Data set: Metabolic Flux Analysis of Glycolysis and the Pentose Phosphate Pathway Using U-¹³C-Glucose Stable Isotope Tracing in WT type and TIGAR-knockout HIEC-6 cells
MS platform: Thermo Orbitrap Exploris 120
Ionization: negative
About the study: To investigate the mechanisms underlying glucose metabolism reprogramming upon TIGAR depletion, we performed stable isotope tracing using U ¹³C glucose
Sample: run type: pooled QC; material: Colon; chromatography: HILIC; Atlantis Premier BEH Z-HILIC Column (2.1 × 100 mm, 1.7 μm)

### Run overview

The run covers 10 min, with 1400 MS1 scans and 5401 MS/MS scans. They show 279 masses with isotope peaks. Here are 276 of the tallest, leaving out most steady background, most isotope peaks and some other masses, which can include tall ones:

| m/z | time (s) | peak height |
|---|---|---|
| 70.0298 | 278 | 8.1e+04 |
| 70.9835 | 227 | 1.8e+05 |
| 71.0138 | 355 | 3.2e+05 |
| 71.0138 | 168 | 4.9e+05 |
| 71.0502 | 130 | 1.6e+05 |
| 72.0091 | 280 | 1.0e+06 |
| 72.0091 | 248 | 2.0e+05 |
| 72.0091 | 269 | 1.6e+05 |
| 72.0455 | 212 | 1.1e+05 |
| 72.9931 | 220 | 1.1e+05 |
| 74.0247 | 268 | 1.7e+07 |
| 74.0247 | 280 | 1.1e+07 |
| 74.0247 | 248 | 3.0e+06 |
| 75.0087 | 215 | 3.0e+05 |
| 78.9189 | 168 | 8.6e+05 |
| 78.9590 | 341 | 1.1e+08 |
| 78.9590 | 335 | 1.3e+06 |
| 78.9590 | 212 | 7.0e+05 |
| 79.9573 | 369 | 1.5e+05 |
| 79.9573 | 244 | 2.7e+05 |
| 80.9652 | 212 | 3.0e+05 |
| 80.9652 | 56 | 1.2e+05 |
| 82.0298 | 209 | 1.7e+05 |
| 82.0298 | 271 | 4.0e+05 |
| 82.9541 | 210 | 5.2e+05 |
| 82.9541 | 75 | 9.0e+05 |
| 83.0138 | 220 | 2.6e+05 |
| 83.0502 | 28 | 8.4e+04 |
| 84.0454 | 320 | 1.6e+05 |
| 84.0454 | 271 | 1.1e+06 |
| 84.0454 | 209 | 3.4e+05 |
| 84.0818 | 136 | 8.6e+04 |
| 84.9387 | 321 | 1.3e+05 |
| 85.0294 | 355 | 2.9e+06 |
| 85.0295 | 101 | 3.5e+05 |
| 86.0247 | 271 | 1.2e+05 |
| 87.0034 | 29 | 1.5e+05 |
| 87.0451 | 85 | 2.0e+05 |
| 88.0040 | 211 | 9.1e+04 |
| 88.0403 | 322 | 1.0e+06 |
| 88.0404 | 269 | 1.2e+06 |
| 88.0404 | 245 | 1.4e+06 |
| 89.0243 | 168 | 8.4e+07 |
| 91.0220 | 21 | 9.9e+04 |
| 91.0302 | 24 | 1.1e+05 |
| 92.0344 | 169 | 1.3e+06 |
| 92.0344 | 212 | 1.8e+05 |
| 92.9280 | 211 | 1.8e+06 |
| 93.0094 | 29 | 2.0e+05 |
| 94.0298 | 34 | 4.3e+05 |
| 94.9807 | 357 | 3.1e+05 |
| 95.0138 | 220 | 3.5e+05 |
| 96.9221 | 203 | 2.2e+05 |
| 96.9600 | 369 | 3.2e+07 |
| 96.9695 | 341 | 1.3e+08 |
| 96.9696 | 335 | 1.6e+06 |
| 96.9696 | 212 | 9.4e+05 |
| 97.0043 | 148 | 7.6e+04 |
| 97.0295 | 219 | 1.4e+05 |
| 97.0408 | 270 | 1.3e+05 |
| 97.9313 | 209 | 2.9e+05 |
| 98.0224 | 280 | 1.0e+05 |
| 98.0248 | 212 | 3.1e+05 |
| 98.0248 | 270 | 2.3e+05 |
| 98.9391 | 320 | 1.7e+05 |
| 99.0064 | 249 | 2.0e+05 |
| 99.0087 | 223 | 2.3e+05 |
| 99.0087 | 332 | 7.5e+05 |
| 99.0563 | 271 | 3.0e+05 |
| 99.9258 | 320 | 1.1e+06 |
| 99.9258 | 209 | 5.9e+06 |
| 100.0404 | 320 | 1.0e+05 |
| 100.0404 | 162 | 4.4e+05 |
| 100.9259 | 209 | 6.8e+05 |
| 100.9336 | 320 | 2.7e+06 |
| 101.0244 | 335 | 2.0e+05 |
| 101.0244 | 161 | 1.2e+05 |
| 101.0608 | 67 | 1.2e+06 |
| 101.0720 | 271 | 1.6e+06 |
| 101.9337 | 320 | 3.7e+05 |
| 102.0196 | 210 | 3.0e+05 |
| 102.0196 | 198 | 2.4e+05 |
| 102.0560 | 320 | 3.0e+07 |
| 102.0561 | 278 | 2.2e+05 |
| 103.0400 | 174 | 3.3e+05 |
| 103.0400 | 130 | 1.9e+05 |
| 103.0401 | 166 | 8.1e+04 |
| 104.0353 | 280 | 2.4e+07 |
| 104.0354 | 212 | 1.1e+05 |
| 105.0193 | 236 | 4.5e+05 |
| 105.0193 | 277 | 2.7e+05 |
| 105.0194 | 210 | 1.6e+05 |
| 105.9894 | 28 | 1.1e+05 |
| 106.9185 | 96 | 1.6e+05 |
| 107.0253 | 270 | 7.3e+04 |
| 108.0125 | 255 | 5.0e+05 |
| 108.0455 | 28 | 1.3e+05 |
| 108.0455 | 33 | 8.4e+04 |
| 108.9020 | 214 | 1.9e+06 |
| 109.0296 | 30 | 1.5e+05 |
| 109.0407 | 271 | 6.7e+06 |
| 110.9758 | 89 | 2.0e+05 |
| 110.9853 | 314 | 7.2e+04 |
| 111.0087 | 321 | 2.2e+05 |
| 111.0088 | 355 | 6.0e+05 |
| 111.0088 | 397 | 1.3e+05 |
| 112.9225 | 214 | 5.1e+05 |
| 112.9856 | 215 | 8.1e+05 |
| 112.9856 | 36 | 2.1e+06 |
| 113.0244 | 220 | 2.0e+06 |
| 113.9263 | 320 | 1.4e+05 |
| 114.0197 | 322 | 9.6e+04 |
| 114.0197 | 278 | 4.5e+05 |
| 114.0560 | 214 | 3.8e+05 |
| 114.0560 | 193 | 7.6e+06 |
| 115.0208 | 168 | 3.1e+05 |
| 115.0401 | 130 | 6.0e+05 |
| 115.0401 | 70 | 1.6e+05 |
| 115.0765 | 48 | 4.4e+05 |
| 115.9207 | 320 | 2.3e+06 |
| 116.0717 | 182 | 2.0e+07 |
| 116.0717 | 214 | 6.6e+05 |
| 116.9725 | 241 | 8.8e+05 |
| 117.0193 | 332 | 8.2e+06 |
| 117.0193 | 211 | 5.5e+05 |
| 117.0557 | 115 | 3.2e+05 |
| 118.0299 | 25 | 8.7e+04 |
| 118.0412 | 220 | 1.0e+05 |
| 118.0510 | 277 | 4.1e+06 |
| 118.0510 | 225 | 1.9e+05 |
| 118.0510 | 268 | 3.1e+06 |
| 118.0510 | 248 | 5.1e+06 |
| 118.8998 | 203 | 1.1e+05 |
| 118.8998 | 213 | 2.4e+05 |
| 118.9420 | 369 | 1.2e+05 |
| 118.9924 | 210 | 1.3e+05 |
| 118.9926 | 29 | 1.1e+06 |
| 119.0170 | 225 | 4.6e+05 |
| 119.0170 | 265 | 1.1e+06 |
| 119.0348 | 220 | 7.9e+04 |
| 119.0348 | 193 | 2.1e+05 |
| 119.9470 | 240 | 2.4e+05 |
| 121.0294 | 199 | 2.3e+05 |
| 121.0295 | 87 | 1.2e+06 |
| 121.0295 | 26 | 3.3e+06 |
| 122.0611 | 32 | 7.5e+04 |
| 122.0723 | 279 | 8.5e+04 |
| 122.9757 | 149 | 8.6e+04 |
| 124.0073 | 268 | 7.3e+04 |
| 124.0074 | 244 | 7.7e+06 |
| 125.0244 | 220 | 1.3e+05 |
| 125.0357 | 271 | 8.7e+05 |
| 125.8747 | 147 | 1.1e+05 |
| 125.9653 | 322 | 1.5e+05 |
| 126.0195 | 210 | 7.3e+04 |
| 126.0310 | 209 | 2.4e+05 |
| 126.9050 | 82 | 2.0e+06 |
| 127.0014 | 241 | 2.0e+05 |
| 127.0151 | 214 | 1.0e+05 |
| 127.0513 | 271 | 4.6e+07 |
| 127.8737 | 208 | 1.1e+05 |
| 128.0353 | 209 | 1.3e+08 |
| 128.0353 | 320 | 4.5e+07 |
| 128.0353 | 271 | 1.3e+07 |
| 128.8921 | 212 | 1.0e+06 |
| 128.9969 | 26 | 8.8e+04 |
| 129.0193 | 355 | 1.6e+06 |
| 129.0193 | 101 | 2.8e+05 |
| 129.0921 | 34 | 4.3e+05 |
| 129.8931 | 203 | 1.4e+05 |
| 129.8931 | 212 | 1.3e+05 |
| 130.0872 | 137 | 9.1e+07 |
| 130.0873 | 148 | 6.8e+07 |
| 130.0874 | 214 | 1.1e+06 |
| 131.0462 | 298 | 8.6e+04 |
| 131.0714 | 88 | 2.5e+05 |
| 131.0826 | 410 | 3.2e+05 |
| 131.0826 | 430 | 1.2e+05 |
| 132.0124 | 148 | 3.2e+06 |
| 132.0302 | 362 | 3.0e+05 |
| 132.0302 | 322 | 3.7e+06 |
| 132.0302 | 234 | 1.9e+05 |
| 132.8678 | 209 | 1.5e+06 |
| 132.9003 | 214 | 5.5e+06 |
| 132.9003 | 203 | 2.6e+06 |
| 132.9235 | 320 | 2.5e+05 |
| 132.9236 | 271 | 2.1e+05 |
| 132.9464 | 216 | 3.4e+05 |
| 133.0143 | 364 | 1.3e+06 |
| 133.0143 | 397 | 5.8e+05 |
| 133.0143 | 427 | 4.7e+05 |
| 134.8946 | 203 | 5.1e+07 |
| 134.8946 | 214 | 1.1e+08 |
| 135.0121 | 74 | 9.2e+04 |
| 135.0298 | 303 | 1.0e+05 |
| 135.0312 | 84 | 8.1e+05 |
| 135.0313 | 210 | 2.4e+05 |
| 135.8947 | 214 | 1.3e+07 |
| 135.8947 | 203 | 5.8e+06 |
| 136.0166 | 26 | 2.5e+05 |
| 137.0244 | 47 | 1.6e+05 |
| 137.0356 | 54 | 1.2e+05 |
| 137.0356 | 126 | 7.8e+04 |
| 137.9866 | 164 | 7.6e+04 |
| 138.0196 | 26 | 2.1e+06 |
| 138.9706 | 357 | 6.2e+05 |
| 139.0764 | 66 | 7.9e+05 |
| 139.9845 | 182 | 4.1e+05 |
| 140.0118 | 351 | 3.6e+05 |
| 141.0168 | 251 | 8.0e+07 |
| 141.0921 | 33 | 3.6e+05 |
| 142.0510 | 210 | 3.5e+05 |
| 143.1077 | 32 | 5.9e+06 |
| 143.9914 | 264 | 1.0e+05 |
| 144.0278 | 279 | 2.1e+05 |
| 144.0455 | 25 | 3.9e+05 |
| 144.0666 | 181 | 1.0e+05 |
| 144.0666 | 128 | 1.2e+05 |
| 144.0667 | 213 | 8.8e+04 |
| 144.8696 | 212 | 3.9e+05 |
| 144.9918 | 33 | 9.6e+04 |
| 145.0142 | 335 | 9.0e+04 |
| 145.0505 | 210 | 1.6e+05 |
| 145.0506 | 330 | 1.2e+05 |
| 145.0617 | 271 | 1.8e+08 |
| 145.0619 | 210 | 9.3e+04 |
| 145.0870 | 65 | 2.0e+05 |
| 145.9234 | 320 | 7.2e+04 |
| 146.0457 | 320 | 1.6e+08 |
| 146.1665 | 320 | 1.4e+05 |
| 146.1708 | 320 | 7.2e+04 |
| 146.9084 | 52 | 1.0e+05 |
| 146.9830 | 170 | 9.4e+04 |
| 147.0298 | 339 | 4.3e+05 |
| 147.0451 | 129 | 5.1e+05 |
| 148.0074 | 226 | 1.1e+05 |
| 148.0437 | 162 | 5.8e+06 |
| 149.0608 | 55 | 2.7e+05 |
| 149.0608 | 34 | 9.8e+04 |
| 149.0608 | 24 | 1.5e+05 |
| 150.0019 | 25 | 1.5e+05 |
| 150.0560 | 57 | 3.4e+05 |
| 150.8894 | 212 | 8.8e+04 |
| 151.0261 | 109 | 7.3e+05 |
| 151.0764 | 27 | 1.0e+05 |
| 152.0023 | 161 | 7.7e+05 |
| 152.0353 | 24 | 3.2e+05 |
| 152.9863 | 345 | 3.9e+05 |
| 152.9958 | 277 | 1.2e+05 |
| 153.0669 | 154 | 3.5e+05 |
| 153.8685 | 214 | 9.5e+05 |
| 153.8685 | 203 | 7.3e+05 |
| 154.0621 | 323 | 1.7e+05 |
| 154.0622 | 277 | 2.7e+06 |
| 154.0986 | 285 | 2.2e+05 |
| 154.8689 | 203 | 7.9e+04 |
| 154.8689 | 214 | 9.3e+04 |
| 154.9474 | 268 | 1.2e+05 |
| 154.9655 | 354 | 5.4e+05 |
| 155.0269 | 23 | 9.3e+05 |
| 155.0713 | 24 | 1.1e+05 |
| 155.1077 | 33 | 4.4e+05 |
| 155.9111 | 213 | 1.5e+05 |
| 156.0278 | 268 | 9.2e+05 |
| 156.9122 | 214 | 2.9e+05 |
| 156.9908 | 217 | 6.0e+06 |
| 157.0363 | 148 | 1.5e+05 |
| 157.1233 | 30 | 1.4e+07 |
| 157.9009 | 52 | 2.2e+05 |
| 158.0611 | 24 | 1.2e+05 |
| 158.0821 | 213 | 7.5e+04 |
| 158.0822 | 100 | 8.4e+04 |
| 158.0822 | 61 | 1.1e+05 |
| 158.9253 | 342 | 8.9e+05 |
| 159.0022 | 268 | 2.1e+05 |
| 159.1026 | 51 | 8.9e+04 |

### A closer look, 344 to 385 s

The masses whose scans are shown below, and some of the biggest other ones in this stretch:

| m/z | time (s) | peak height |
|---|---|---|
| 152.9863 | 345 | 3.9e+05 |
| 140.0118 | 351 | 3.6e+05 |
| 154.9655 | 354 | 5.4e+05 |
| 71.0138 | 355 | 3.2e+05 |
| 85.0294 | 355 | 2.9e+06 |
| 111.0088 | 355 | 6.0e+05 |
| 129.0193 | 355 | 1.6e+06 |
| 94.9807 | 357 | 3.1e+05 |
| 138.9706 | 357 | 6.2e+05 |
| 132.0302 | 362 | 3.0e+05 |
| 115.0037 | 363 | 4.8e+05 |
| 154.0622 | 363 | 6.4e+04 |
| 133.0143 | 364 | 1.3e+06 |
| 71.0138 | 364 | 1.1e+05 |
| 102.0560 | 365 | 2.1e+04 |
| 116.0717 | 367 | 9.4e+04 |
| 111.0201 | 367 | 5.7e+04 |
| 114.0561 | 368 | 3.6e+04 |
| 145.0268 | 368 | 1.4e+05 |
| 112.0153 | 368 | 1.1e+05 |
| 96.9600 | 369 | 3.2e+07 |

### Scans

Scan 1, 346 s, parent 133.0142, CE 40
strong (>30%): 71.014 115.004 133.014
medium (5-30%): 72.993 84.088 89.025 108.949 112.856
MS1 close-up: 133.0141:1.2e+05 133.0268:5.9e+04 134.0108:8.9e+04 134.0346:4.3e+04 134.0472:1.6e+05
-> Ion formula C4H5O5-; adduct and structure open. Confidence 1.00.
Peaks: 71.014 C3H3O2- (CH2O3 lost); 72.993 C2HO3- (C2H4O2 lost); 89.025 C3H5O3- (CO2 lost); 115.004 C4H3O4- (H2O lost); 133.014 C4H5O5- (precursor)

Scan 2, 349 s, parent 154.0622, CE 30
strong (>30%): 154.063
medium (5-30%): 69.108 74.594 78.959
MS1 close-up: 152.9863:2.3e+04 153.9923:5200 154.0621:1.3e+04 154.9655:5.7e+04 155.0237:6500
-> Ion formula C6H8N3O2-; adduct and structure open. A better scan would help confirm this. The spectrum may be mixed.

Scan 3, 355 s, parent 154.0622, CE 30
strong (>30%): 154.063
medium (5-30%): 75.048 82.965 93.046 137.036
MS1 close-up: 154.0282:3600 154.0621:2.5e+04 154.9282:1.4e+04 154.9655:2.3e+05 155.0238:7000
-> Ion formula C6H8N3O2-; adduct and structure open. Confidence 1.00.
Peaks: 93.046 C5H5N2- (CH3NO2 lost); 137.036 C6H5N2O2- (NH3 lost); 154.063 C6H8N3O2- (precursor)

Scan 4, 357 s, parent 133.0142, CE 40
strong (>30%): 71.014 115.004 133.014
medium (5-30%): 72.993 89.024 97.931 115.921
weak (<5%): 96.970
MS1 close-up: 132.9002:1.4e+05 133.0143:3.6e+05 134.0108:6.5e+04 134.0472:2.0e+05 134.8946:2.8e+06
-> Ion formula C4H5O5-; adduct and structure open. Confidence 1.00.
Peaks: 71.014 C3H3O2- (CH2O3 lost); 72.993 C2HO3- (C2H4O2 lost); 89.024 C3H5O3- (CO2 lost); 115.004 C4H3O4- (H2O lost); 133.014 C4H5O5- (precursor)

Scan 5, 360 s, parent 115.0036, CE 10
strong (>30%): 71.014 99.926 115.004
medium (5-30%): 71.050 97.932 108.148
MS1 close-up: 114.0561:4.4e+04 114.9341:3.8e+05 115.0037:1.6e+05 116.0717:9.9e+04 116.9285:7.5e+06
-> Ion C4H3O4-, likely [M-H]- of C4H4O4; structure open. Confidence 0.96.
Peaks: 71.014 C3H3O2- (CO2 lost); 115.004 C4H3O4- (precursor)
Possible structures for C4H4O4 [M-H]- (probability): Fumaric acid, O=C(O)C=CC(=O)O (16%); 3-hydroxy-4-oxobut-2-enoic acid, O=CC(O)=CC(=O)O (7%); 2-oxooxetane-3-carboxylic acid, O=C(O)C1COC1=O (3%); not listed (74%)

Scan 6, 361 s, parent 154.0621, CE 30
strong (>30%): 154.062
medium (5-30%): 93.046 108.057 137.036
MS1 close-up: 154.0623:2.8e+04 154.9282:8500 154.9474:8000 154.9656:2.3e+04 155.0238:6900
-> Ion formula C6H8N3O2-; adduct and structure open. Confidence 1.00.
Peaks: 93.046 C5H5N2- (CH3NO2 lost); 108.057 C5H6N3- (CH2O2 lost); 137.036 C6H5N2O2- (NH3 lost); 154.062 C6H8N3O2- (precursor)

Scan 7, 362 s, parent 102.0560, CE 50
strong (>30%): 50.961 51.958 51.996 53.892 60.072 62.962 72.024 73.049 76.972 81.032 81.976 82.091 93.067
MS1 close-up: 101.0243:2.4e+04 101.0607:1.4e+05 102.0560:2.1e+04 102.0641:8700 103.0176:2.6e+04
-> Ion formula probably C4H8NO2-. Some main peaks are unassigned, so the spectrum may be mixed. The spectrum may be mixed.

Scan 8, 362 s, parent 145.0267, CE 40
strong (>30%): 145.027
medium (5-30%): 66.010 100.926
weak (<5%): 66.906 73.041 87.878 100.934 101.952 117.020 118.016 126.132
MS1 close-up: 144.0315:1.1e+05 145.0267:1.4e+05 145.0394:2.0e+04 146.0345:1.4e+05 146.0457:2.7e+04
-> Ion formula C5HN6-; adduct and structure open. A better scan would help confirm this.

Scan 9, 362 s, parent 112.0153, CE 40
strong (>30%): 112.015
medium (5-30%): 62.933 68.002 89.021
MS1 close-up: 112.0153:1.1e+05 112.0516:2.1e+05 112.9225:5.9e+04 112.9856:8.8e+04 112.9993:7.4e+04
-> Ion C3H2N3O2-, likely [M-H]- of C3H3N3O2; structure open. Confidence 0.76. The spectrum may be mixed.
Peaks: 68.002 C2N2O-•; 112.015 C3H2N3O2- (precursor)
Possible structures for C3H3N3O2 [M-H]- (probability): Nitroimidazole, O=[N+]([O-])c1ncc[nH]1 (34%); 5-nitro-1H-imidazole, O=[N+]([O-])c1cnc[nH]1 (3%); not listed (63%)

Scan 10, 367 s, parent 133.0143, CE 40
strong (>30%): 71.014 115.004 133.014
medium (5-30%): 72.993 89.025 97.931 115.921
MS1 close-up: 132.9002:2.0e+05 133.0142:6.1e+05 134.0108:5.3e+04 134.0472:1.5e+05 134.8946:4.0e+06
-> Ion formula C4H5O5-; adduct and structure open. Confidence 1.00.
Peaks: 71.014 C3H3O2- (CH2O3 lost); 72.993 C2HO3- (C2H4O2 lost); 89.025 C3H5O3- (CO2 lost); 115.004 C4H3O4- (H2O lost); 133.014 C4H5O5- (precursor)

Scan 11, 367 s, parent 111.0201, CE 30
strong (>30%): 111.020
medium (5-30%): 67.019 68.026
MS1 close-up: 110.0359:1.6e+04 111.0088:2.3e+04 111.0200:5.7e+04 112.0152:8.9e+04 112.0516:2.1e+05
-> Ion formula C4H3N2O2-; adduct and structure open. A better scan would help confirm this.

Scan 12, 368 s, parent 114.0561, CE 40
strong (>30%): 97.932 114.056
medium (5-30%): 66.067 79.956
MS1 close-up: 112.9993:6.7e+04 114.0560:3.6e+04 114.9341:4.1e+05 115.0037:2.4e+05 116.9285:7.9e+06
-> Ion formula probably C5H8NO2-.

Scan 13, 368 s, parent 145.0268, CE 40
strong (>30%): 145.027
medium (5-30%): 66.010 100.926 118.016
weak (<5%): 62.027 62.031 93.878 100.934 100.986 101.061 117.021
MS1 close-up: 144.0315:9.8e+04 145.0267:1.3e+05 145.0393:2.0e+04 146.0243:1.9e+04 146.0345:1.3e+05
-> Ion C5HN6-, likely [M-H]- of C5H2N6; structure open.

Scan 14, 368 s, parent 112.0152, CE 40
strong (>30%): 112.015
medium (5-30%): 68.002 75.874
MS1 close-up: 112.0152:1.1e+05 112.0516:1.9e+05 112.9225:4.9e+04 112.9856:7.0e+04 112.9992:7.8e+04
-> Ion C3H2N3O2-, likely [M-H]- of C3H3N3O2; structure open. A better scan would help confirm this. Confidence 0.71. The spectrum may be mixed.
Peaks: 68.002 C2N2O-•; 112.015 C3H2N3O2- (precursor)
Possible structures for C3H3N3O2 [M-H]- (probability): Nitroimidazole, O=[N+]([O-])c1ncc[nH]1 (28%); 5-nitro-1H-imidazole, O=[N+]([O-])c1cnc[nH]1 (3%); not listed (69%)

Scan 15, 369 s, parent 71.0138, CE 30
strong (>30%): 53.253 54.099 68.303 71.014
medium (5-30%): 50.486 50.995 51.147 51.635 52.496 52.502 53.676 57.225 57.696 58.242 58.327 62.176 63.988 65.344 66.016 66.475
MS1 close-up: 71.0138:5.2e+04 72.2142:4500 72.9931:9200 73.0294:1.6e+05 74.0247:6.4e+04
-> Ion formula probably C3H3O2-. Some main peaks are unassigned, so the spectrum may be mixed.

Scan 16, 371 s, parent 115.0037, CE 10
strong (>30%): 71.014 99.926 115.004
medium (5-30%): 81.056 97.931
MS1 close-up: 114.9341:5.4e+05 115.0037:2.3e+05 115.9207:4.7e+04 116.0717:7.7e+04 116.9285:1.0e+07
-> Ion C4H3O4-, likely [M-H]- of C4H4O4; structure open. Confidence 0.97.
Peaks: 71.014 C3H3O2- (CO2 lost); 115.004 C4H3O4- (precursor)
Possible structures for C4H4O4 [M-H]- (probability): Fumaric acid, O=C(O)C=CC(=O)O (37%); 3-hydroxy-4-oxobut-2-enoic acid, O=CC(O)=CC(=O)O (7%); not listed (56%)

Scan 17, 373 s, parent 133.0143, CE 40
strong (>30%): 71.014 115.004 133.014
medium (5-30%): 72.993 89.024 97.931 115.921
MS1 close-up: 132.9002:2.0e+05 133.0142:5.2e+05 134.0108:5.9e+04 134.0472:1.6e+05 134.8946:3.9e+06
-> Ion formula C4H5O5-; adduct and structure open. Confidence 1.00.
Peaks: 71.014 C3H3O2- (CH2O3 lost); 72.993 C2HO3- (C2H4O2 lost); 89.024 C3H5O3- (CO2 lost); 115.004 C4H3O4- (H2O lost); 133.014 C4H5O5- (precursor)

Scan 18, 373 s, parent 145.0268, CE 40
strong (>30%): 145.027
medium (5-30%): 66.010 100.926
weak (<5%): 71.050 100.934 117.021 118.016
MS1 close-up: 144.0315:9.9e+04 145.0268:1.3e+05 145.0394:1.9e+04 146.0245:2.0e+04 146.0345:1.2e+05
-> Ion C5HN6-, likely [M-H]- of C5H2N6; structure open.

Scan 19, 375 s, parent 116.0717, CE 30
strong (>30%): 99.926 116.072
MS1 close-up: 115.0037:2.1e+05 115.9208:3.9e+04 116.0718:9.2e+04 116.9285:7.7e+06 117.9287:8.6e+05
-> Ion formula probably C5H10NO2-. A better scan would help confirm this.

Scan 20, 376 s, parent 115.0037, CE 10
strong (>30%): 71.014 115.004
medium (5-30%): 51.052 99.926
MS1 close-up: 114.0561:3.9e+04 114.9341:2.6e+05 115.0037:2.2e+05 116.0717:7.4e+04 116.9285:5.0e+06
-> Ion C4H3O4-, likely [M-H]- of C4H4O4; structure open. Confidence 0.98.
Peaks: 71.014 C3H3O2- (CO2 lost); 115.004 C4H3O4- (precursor)
Possible structures for C4H4O4 [M-H]- (probability): Fumaric acid, O=C(O)C=CC(=O)O (43%); 2-oxooxetane-3-carboxylic acid, O=C(O)C1COC1=O (9%); 3-hydroxy-4-oxobut-2-enoic acid, O=CC(O)=CC(=O)O (5%); not listed (43%)

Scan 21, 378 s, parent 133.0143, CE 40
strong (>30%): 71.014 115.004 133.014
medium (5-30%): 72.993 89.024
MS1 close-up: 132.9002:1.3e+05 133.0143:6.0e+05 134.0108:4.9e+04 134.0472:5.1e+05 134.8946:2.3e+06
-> Ion formula C4H5O5-; adduct and structure open. Confidence 1.00.
Peaks: 71.014 C3H3O2- (CH2O3 lost); 72.993 C2HO3- (C2H4O2 lost); 89.024 C3H5O3- (CO2 lost); 115.004 C4H3O4- (H2O lost); 133.014 C4H5O5- (precursor)

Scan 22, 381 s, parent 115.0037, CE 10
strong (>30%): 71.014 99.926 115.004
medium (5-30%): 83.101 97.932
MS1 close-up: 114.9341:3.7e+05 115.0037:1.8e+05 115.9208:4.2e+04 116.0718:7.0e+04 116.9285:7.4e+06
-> Ion C4H3O4-, likely [M-H]- of C4H4O4; structure open. Confidence 0.97.
Peaks: 71.014 C3H3O2- (CO2 lost); 115.004 C4H3O4- (precursor)
Possible structures for C4H4O4 [M-H]- (probability): Fumaric acid, O=C(O)C=CC(=O)O (37%); 3-hydroxy-4-oxobut-2-enoic acid, O=CC(O)=CC(=O)O (7%); not listed (56%)

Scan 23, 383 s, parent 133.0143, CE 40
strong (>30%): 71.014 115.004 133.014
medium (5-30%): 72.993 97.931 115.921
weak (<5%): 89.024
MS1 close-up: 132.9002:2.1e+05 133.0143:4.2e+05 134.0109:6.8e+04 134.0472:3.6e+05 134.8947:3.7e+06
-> Ion formula C4H5O5-; adduct and structure open. Confidence 1.00.
Peaks: 71.014 C3H3O2- (CH2O3 lost); 72.993 C2HO3- (C2H4O2 lost); 89.024 C3H5O3- (CO2 lost); 115.004 C4H3O4- (H2O lost); 133.014 C4H5O5- (precursor)

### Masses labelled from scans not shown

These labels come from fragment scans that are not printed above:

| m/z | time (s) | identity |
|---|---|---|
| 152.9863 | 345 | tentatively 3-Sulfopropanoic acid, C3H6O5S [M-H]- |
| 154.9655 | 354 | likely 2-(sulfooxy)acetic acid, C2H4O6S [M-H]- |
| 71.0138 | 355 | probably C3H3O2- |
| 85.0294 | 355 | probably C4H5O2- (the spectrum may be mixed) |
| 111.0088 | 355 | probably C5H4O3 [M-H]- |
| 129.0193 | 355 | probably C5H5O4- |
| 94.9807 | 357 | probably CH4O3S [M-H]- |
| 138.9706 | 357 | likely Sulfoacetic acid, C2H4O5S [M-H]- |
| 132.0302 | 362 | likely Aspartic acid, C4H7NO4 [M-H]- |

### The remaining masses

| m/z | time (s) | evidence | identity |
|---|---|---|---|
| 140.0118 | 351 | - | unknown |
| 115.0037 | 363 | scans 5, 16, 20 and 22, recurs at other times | probably C4H4O4 [M-H]- (perhaps background, or a peak's tail) |
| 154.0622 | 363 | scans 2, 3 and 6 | probably C6H8N3O2- (the spectrum may be mixed) |
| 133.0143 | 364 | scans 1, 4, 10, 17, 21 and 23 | C4H5O5- |
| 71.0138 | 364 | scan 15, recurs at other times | tentatively C3H3O2- (the spectrum may be mixed) (perhaps background, or a peak's tail) |
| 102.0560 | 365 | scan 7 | tentatively C4H8NO2- (the spectrum may be mixed) |
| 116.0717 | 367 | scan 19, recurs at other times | tentatively C5H10NO2- (perhaps background, or a peak's tail) |
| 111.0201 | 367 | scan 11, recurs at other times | probably C4H3N2O2- (perhaps background, or a peak's tail) |
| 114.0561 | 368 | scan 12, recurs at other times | tentatively C5H8NO2- (perhaps background, or a peak's tail) |
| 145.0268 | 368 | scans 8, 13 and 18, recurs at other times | probably C5H2N6 [M-H]- (perhaps background, or a peak's tail) |
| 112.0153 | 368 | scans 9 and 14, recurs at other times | probably C3H3N3O2 [M-H]- (the spectrum may be mixed) (perhaps background, or a peak's tail) |
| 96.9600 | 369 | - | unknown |